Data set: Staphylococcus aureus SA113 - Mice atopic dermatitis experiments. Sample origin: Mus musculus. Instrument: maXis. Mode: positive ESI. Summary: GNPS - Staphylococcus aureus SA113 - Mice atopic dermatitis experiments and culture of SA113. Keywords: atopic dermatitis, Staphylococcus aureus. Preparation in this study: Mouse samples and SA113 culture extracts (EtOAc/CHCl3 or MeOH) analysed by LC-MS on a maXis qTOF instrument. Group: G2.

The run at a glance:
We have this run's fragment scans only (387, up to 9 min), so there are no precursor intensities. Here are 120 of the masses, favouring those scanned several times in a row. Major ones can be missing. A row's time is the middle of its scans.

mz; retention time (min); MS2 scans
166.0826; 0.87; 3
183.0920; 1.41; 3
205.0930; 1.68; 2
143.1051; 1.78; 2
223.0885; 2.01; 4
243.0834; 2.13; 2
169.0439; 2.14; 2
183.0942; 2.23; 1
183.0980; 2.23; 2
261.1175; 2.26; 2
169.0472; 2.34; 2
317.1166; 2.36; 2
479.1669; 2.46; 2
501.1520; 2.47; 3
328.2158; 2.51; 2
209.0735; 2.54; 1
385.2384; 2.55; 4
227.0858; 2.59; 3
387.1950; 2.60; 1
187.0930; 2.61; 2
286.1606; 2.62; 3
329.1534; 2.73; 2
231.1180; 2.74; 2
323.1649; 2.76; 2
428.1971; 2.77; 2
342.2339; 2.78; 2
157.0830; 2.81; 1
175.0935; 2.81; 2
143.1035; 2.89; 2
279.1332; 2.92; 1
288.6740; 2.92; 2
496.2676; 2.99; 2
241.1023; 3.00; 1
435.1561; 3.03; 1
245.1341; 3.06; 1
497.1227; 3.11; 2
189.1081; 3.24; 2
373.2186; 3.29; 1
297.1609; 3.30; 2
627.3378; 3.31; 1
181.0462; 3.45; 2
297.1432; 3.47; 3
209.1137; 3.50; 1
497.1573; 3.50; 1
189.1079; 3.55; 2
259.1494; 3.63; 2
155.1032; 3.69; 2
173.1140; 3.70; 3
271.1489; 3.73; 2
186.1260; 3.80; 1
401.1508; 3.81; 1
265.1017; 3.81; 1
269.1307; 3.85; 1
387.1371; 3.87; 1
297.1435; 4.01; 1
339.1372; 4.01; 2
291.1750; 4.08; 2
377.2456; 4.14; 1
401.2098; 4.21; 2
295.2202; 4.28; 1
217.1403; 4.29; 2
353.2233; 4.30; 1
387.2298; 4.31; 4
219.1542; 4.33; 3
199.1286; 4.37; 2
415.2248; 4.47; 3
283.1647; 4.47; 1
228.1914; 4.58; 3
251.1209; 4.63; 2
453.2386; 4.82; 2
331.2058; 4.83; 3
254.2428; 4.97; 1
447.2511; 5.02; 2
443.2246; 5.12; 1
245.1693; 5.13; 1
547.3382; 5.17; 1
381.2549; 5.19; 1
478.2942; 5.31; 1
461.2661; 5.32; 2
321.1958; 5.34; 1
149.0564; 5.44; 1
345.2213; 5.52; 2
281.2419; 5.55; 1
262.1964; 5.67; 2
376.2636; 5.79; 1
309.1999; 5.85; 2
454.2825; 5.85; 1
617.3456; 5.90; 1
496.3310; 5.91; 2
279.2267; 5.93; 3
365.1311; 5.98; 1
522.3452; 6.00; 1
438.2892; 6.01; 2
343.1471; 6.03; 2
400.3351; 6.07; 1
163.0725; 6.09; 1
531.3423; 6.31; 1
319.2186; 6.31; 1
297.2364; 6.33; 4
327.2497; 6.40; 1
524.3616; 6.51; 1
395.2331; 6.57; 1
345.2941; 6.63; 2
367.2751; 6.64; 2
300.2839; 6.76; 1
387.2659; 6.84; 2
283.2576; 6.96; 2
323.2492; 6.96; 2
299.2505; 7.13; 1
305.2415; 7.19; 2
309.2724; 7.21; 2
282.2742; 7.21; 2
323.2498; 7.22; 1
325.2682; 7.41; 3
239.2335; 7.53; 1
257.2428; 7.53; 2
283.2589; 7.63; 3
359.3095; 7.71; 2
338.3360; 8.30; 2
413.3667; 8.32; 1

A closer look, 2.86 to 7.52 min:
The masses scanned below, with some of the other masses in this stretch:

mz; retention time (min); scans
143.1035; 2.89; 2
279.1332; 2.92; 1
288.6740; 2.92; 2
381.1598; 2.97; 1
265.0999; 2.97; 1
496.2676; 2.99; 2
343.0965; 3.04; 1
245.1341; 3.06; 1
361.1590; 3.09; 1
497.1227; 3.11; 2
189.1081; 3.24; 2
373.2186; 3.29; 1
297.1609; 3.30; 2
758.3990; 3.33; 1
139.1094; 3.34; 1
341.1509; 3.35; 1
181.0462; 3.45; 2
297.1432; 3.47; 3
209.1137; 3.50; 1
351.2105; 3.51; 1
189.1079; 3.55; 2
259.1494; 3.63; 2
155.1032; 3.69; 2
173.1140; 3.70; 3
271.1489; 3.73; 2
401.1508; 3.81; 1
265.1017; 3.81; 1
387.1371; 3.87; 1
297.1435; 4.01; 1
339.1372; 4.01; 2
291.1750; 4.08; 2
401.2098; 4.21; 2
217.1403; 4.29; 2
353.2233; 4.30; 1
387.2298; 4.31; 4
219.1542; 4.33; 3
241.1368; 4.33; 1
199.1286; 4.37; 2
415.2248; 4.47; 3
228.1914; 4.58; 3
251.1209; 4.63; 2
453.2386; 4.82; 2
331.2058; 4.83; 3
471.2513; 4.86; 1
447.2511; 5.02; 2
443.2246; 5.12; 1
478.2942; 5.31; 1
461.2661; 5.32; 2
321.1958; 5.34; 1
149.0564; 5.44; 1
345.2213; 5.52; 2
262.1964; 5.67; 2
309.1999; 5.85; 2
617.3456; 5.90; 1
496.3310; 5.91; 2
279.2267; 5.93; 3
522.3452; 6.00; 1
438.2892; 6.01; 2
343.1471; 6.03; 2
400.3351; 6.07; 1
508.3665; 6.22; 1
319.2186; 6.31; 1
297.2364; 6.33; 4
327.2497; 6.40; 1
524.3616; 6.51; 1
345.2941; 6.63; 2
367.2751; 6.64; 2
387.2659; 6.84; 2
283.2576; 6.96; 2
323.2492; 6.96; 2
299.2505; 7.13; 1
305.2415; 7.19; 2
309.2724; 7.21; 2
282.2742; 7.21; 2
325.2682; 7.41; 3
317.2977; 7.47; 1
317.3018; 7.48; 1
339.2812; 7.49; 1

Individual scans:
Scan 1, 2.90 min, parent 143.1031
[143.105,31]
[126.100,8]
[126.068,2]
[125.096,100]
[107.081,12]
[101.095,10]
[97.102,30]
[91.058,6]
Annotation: Losses from the precursor: C2H2O to 101.095. Formula: undetermined. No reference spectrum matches.

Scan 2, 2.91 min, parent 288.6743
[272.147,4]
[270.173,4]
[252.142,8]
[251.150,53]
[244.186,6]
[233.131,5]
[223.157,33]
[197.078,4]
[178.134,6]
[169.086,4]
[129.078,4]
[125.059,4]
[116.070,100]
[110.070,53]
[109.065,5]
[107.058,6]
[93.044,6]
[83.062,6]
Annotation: Fragments with one fitting formula: 83.062 C4H7N2+. Formula: undetermined. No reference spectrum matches.

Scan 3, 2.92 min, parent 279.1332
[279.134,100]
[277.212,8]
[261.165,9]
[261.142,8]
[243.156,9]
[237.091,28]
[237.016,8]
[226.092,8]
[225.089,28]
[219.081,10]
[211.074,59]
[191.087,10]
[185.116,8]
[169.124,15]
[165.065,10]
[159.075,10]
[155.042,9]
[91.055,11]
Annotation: Losses from the precursor: C3H6 to 237.091, C5H8 to 211.074. Fragments with one fitting formula: 91.055 C7H7+. Often a marker: 91.055 (benzyl or tropylium); isomers are possible. Formula: undetermined. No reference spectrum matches.

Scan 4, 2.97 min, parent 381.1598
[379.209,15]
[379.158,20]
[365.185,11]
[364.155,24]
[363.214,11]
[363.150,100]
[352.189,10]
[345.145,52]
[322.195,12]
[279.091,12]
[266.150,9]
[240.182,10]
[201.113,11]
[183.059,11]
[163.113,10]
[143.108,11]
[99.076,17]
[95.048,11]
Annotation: Losses from the precursor: H2O to 363.150. Formula: undetermined. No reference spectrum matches.

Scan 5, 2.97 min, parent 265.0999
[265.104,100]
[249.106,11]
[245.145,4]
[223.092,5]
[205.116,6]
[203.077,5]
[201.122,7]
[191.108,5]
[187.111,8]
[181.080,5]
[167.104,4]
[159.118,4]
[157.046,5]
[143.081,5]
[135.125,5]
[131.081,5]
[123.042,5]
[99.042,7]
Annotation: Losses from the precursor: C2H2O to 223.092. Fragments with one fitting formula: 159.118 C12H15+. Formula: undetermined. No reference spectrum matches.

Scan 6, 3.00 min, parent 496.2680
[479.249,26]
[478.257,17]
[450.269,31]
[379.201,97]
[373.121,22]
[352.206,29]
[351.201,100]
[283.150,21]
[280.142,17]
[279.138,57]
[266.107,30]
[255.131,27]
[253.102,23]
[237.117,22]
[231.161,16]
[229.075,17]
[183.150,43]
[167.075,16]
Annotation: Losses from the precursor: NH3 to 479.249, CH2O2 to 450.269. Formula: undetermined. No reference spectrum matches.

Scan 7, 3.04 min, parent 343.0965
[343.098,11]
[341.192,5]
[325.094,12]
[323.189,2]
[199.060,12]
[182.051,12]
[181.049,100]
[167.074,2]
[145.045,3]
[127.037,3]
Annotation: [M+H-H2O]+ of C15H20O10; a weak lead is COc1cc(C(=O)OCC2OC(O)C(O)C(O)C2O)cc(OC)c1O or something close to it. (p = 0.52).
Assigned peaks: 181.049 = C9H9O4+; 199.060 = C9H11O5+; 325.094 = C15H17O8+ (H2O lost)

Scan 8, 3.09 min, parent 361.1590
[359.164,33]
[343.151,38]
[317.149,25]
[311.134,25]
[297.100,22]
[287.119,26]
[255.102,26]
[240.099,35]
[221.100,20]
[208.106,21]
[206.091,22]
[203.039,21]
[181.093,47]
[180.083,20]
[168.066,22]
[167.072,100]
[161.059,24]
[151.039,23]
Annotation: Losses from the precursor: H2O to 343.151. Formula: undetermined. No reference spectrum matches.

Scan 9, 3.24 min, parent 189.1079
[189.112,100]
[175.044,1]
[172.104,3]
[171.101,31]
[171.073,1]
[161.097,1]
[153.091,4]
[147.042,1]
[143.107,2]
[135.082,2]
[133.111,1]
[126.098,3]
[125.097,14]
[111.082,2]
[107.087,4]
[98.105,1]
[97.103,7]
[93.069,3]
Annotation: Fragments with one fitting formula: 97.103 C7H13+. Formula: undetermined. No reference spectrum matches.

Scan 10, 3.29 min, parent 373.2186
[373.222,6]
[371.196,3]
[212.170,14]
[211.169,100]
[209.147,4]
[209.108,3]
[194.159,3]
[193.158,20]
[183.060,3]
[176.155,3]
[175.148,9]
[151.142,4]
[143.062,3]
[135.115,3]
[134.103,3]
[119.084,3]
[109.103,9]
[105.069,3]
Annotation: Losses from the precursor: C6H10O5 to 211.169, C6H12O6 to 193.158. Fragments with one fitting formula: 109.103 C8H13+. Formula: undetermined. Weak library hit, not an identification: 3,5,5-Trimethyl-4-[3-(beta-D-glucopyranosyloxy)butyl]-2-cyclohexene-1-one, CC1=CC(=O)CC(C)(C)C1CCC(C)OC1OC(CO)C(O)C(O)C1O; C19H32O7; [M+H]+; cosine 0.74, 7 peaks.

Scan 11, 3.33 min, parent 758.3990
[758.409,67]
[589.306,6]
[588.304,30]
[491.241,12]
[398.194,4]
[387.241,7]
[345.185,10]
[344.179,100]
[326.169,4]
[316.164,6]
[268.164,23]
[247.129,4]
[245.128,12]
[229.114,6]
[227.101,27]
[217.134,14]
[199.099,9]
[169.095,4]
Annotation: Ion C37H56N7O10+, likely [M+H]+ of C37H55N7O10; structure open. (p = 0.83). Likely class: Carboxylic acids and derivatives.
Assigned peaks: 199.099 = C11H11N4+; 217.134 = C13H17N2O+; 229.114 = C5H17N4O6+; 245.128 = C14H17N2O2+; 758.409 = C37H56N7O10+ precursor
Candidates for C37H55N7O10 [M+H]+, with the chance of each: 0.22 CC(NC(=O)C(N)C(C)C)C(=O)N1CCCC1C(=O)NC(Cc1ccccc1)C(=O)N1CCCC1C(=O)NC(CCC(=O)O)C(=O)NC(C(=O)O)C(C)C (in silico); 0.78 not listed

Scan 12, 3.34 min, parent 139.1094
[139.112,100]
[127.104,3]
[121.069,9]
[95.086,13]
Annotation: Ion formula probably C9H15O+. (p = 0.51).
Assigned peaks: 95.086 = C7H11+ (C2H4O lost); 139.112 = C9H15O+ precursor
Candidates for C9H14O [M+H]+, with the chance of each: 0.27 Trans,cis-2,6-Nonadienal, CCC=CCCC=CC=O; 0.73 not listed

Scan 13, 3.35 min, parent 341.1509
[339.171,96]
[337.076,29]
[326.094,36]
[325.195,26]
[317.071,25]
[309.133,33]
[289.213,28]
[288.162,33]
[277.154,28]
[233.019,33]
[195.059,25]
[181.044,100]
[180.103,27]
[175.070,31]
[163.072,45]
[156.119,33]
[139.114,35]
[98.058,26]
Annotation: Formula: undetermined. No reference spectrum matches.

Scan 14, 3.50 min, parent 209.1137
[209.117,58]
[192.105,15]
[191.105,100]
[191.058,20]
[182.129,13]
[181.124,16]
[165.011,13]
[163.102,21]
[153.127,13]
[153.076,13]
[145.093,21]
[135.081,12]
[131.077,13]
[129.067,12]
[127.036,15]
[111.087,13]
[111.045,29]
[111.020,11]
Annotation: Losses from the precursor: H2O to 191.105. Tentative formulas, best first: C12H17O3+, score 0.49. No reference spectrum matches.

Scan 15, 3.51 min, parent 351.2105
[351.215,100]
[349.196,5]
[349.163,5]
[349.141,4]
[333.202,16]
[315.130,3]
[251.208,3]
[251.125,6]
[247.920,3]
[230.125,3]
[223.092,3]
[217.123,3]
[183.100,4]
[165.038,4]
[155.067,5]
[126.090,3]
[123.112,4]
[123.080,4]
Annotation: Losses from the precursor: H2O to 333.202. Tentative formulas, best first: C15H31N2O7+, score 0.54. If right, neutral C15H30N2O7, [M+H]+. Assuming C15H31N2O7+: assigned ions: 333.202 C15H29N2O6+, 251.125 C9H19N2O6+, 223.092 C7H15N2O6+, 217.123 C14H17O2+, 183.100 C5H15N2O5+, 165.038 C5H9O6+, 155.067 C3H11N2O5+, 126.090 C7H12NO+, 123.080 C8H11O+. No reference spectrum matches.

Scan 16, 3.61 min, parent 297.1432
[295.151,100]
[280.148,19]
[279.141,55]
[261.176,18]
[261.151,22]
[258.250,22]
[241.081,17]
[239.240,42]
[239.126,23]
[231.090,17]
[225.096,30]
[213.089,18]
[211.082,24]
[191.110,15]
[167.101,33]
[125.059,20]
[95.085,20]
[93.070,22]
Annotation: Ion formula probably C19H21O3+. This scan alone may not settle the call. Some main peaks are unassigned, so the spectrum may be mixed.

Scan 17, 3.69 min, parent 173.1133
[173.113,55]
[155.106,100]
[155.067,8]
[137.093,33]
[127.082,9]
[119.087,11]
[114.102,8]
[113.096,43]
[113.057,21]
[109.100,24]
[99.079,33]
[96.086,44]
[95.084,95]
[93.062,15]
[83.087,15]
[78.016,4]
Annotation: Losses from the precursor: 2 H2O to 137.093. Fragments with one fitting formula: 83.087 C6H11+. Formula: undetermined. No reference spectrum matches.

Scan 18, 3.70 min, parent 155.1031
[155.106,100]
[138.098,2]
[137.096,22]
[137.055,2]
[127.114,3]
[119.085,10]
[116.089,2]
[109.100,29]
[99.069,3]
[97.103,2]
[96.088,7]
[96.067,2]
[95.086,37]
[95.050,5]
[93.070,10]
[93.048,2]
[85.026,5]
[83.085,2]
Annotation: Losses from the precursor: CH2O2 to 109.100. Fragments with one fitting formula: 83.085 C6H11+. Tentative formulas, best first: C7H16NaO2+, score 0.16. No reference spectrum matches.

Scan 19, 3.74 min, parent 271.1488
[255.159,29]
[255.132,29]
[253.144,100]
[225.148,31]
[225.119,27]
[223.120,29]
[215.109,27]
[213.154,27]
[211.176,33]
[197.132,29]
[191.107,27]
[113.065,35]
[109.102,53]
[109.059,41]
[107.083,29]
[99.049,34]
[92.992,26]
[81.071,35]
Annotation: Fragments with one fitting formula: 109.102 C8H13+, 81.071 C6H9+. Formula: undetermined. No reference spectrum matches.

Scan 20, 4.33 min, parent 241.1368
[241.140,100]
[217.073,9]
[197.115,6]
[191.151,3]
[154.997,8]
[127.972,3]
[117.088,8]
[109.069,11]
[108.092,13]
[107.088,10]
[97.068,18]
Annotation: Ion formula probably C11H22NaO4+. This ion alone may not settle the call.

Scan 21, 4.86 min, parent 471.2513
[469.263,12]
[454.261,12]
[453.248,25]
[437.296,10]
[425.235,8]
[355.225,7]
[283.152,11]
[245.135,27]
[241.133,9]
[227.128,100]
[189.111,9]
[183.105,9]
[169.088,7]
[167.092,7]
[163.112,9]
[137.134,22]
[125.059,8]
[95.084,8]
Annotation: Losses from the precursor: H2O to 453.248. Fragments with one fitting formula: 137.134 C10H17+. Tentative formulas, best first: C19H39N2O11+, score 0.09. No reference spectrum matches.

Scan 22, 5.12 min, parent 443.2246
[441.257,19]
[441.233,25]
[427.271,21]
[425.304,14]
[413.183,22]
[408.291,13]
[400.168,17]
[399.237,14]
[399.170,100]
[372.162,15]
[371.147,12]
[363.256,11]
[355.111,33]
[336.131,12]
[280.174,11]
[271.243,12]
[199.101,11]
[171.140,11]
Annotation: Losses from the precursor: CO2 to 399.237. Fragments with one fitting formula: 171.140 C10H19O2+. Formula: undetermined. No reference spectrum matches.

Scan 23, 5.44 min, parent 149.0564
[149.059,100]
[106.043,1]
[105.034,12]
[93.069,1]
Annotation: Ion formula probably C7H10NaO2+. This scan alone may not settle the call.

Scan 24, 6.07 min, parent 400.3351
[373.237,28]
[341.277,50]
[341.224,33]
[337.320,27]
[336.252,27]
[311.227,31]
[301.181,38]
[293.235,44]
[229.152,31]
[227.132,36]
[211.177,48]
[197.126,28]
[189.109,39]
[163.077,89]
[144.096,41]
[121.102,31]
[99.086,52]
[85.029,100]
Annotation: Fragments with one fitting formula: 121.102 C9H13+, 85.029 C4H5O2+. Formula: undetermined. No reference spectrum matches.

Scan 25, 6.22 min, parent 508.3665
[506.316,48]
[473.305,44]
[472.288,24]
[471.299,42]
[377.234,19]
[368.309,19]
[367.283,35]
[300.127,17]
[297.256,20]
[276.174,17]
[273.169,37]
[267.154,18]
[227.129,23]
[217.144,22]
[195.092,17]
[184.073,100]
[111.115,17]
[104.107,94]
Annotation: Fragments with one fitting formula: 104.107 C5H14NO+. Often a marker: 104.107 (choline); isomers are possible. Formula: undetermined. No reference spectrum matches.

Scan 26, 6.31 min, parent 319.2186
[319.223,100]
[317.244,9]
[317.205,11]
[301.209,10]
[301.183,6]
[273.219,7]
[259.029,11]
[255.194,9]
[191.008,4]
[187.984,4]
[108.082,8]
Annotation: Composition C18H32NaO3+; not identified further. This ion alone may not settle the call.

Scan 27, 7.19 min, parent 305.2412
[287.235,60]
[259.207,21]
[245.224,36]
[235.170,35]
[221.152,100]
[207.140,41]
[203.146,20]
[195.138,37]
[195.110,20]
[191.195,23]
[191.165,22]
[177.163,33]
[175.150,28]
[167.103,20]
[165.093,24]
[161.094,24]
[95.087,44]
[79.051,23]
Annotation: Losses from the precursor: H2O to 287.235, C2H4O2 to 245.224. Fragments with one fitting formula: 95.087 C7H11+. Tentative formulas, best first: C15H33N2O4+, score 0.17. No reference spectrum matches.

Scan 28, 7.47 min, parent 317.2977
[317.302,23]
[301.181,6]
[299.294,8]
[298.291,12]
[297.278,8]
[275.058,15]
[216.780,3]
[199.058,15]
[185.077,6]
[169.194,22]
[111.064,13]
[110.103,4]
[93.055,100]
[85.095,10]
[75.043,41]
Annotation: Fragments with one fitting formula: 169.194 C12H25+, 93.055 C3H9O3+, 75.043 C3H7O2+. Formula: undetermined. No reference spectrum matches.

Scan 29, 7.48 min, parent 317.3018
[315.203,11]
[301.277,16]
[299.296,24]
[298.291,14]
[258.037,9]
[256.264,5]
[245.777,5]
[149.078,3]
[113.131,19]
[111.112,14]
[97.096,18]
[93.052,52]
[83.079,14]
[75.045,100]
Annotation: Ion C19H41O3+, likely [M+H]+ of C19H40O3; structure open. (p = 0.81).
Assigned peaks: 75.045 = C3H7O2+; 113.131 = C8H17+; 299.296 = C19H39O2+ (H2O lost); 301.277 = C18H37O3+ (CH4 lost)

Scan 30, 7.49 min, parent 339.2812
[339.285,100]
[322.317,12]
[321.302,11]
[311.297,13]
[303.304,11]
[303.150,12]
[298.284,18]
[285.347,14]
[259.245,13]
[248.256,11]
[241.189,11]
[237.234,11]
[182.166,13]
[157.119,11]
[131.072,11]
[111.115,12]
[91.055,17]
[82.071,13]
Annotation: Elutes with scan 29, and together they fit one molecule, C19H40O3, as [M+H]+ there and [M+Na]+ here. The ion is then C19H40NaO3+.

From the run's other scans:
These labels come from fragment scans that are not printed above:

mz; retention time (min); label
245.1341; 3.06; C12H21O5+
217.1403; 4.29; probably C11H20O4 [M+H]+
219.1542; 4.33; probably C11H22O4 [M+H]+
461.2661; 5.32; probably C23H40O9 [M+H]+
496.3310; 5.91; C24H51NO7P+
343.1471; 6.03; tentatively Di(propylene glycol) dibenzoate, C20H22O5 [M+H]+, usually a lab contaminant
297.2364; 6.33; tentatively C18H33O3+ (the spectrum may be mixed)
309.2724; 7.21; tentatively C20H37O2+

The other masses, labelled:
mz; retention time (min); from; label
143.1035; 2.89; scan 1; unknown
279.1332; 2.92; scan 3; unknown
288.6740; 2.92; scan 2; unknown
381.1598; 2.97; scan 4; unknown
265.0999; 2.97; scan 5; unknown
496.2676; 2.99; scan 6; unknown
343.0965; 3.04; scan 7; tentatively COc1cc(C(=O)OCC2OC(O)C(O)C(O)C2O)cc(OC)c1O or an isomer, C15H20O10 [M+H-H2O]+
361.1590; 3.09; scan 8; unknown
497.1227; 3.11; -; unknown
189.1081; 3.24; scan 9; unknown
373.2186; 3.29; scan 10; unknown
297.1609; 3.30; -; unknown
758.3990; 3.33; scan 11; probably C37H55N7O10 [M+H]+
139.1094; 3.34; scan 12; tentatively C9H15O+
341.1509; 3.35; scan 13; unknown
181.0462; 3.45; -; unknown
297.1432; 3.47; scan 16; tentatively C19H21O3+ (the spectrum may be mixed)
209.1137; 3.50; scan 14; unknown
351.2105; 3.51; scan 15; unknown
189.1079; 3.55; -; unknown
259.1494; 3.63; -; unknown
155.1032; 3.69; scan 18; unknown
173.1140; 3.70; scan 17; unknown
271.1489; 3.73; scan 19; unknown
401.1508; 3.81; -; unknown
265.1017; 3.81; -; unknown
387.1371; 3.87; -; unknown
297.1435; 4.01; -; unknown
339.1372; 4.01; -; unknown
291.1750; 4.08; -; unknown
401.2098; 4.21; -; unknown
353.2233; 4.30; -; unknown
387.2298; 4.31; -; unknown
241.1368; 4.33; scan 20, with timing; probably [M+Na]+ of the molecule that gives 219.1542 (C11H22O4)
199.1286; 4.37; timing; probably [M+H-H2O]+ of the molecule that gives 217.1403 (C11H20O4)
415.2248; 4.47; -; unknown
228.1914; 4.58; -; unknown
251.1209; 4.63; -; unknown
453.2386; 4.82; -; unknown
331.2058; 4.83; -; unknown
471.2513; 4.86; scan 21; unknown
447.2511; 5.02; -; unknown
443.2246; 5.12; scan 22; unknown
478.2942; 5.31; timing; probably [M+NH4]+ of the molecule that gives 461.2661 (C23H40O9)
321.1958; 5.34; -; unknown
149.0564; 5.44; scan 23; tentatively C7H10NaO2+
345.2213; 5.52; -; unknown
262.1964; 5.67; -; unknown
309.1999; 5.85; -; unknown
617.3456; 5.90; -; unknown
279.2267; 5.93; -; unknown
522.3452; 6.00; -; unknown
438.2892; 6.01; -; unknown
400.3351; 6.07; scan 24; unknown
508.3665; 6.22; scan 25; unknown
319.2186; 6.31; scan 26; probably C18H32NaO3+
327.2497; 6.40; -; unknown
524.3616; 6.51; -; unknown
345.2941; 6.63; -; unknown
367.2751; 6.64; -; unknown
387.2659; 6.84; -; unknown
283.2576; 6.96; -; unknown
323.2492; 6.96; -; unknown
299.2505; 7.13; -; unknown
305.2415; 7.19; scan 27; unknown
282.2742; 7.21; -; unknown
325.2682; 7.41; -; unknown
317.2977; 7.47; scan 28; unknown
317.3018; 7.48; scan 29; probably C19H40O3 [M+H]+
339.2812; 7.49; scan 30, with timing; probably [M+Na]+ of the molecule that gives 317.3018 (C19H40O3)

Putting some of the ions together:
- At 4.29 min, 2 masses probably come from one molecule, C11H20O4: 217.1403 [M+H]+ and 199.1286 [M+H-H2O]+.
- At 4.33 min, 2 masses probably come from one molecule, C11H22O4: 219.1542 [M+H]+ and 241.1368 [M+Na]+.
- At 5.32 min, 2 masses probably come from one molecule, C23H40O9: 461.2661 [M+H]+ and 478.2942 [M+NH4]+.
- At 7.48 min, 2 masses probably come from one molecule, C19H40O3: 317.3018 [M+H]+ and 339.2812 [M+Na]+.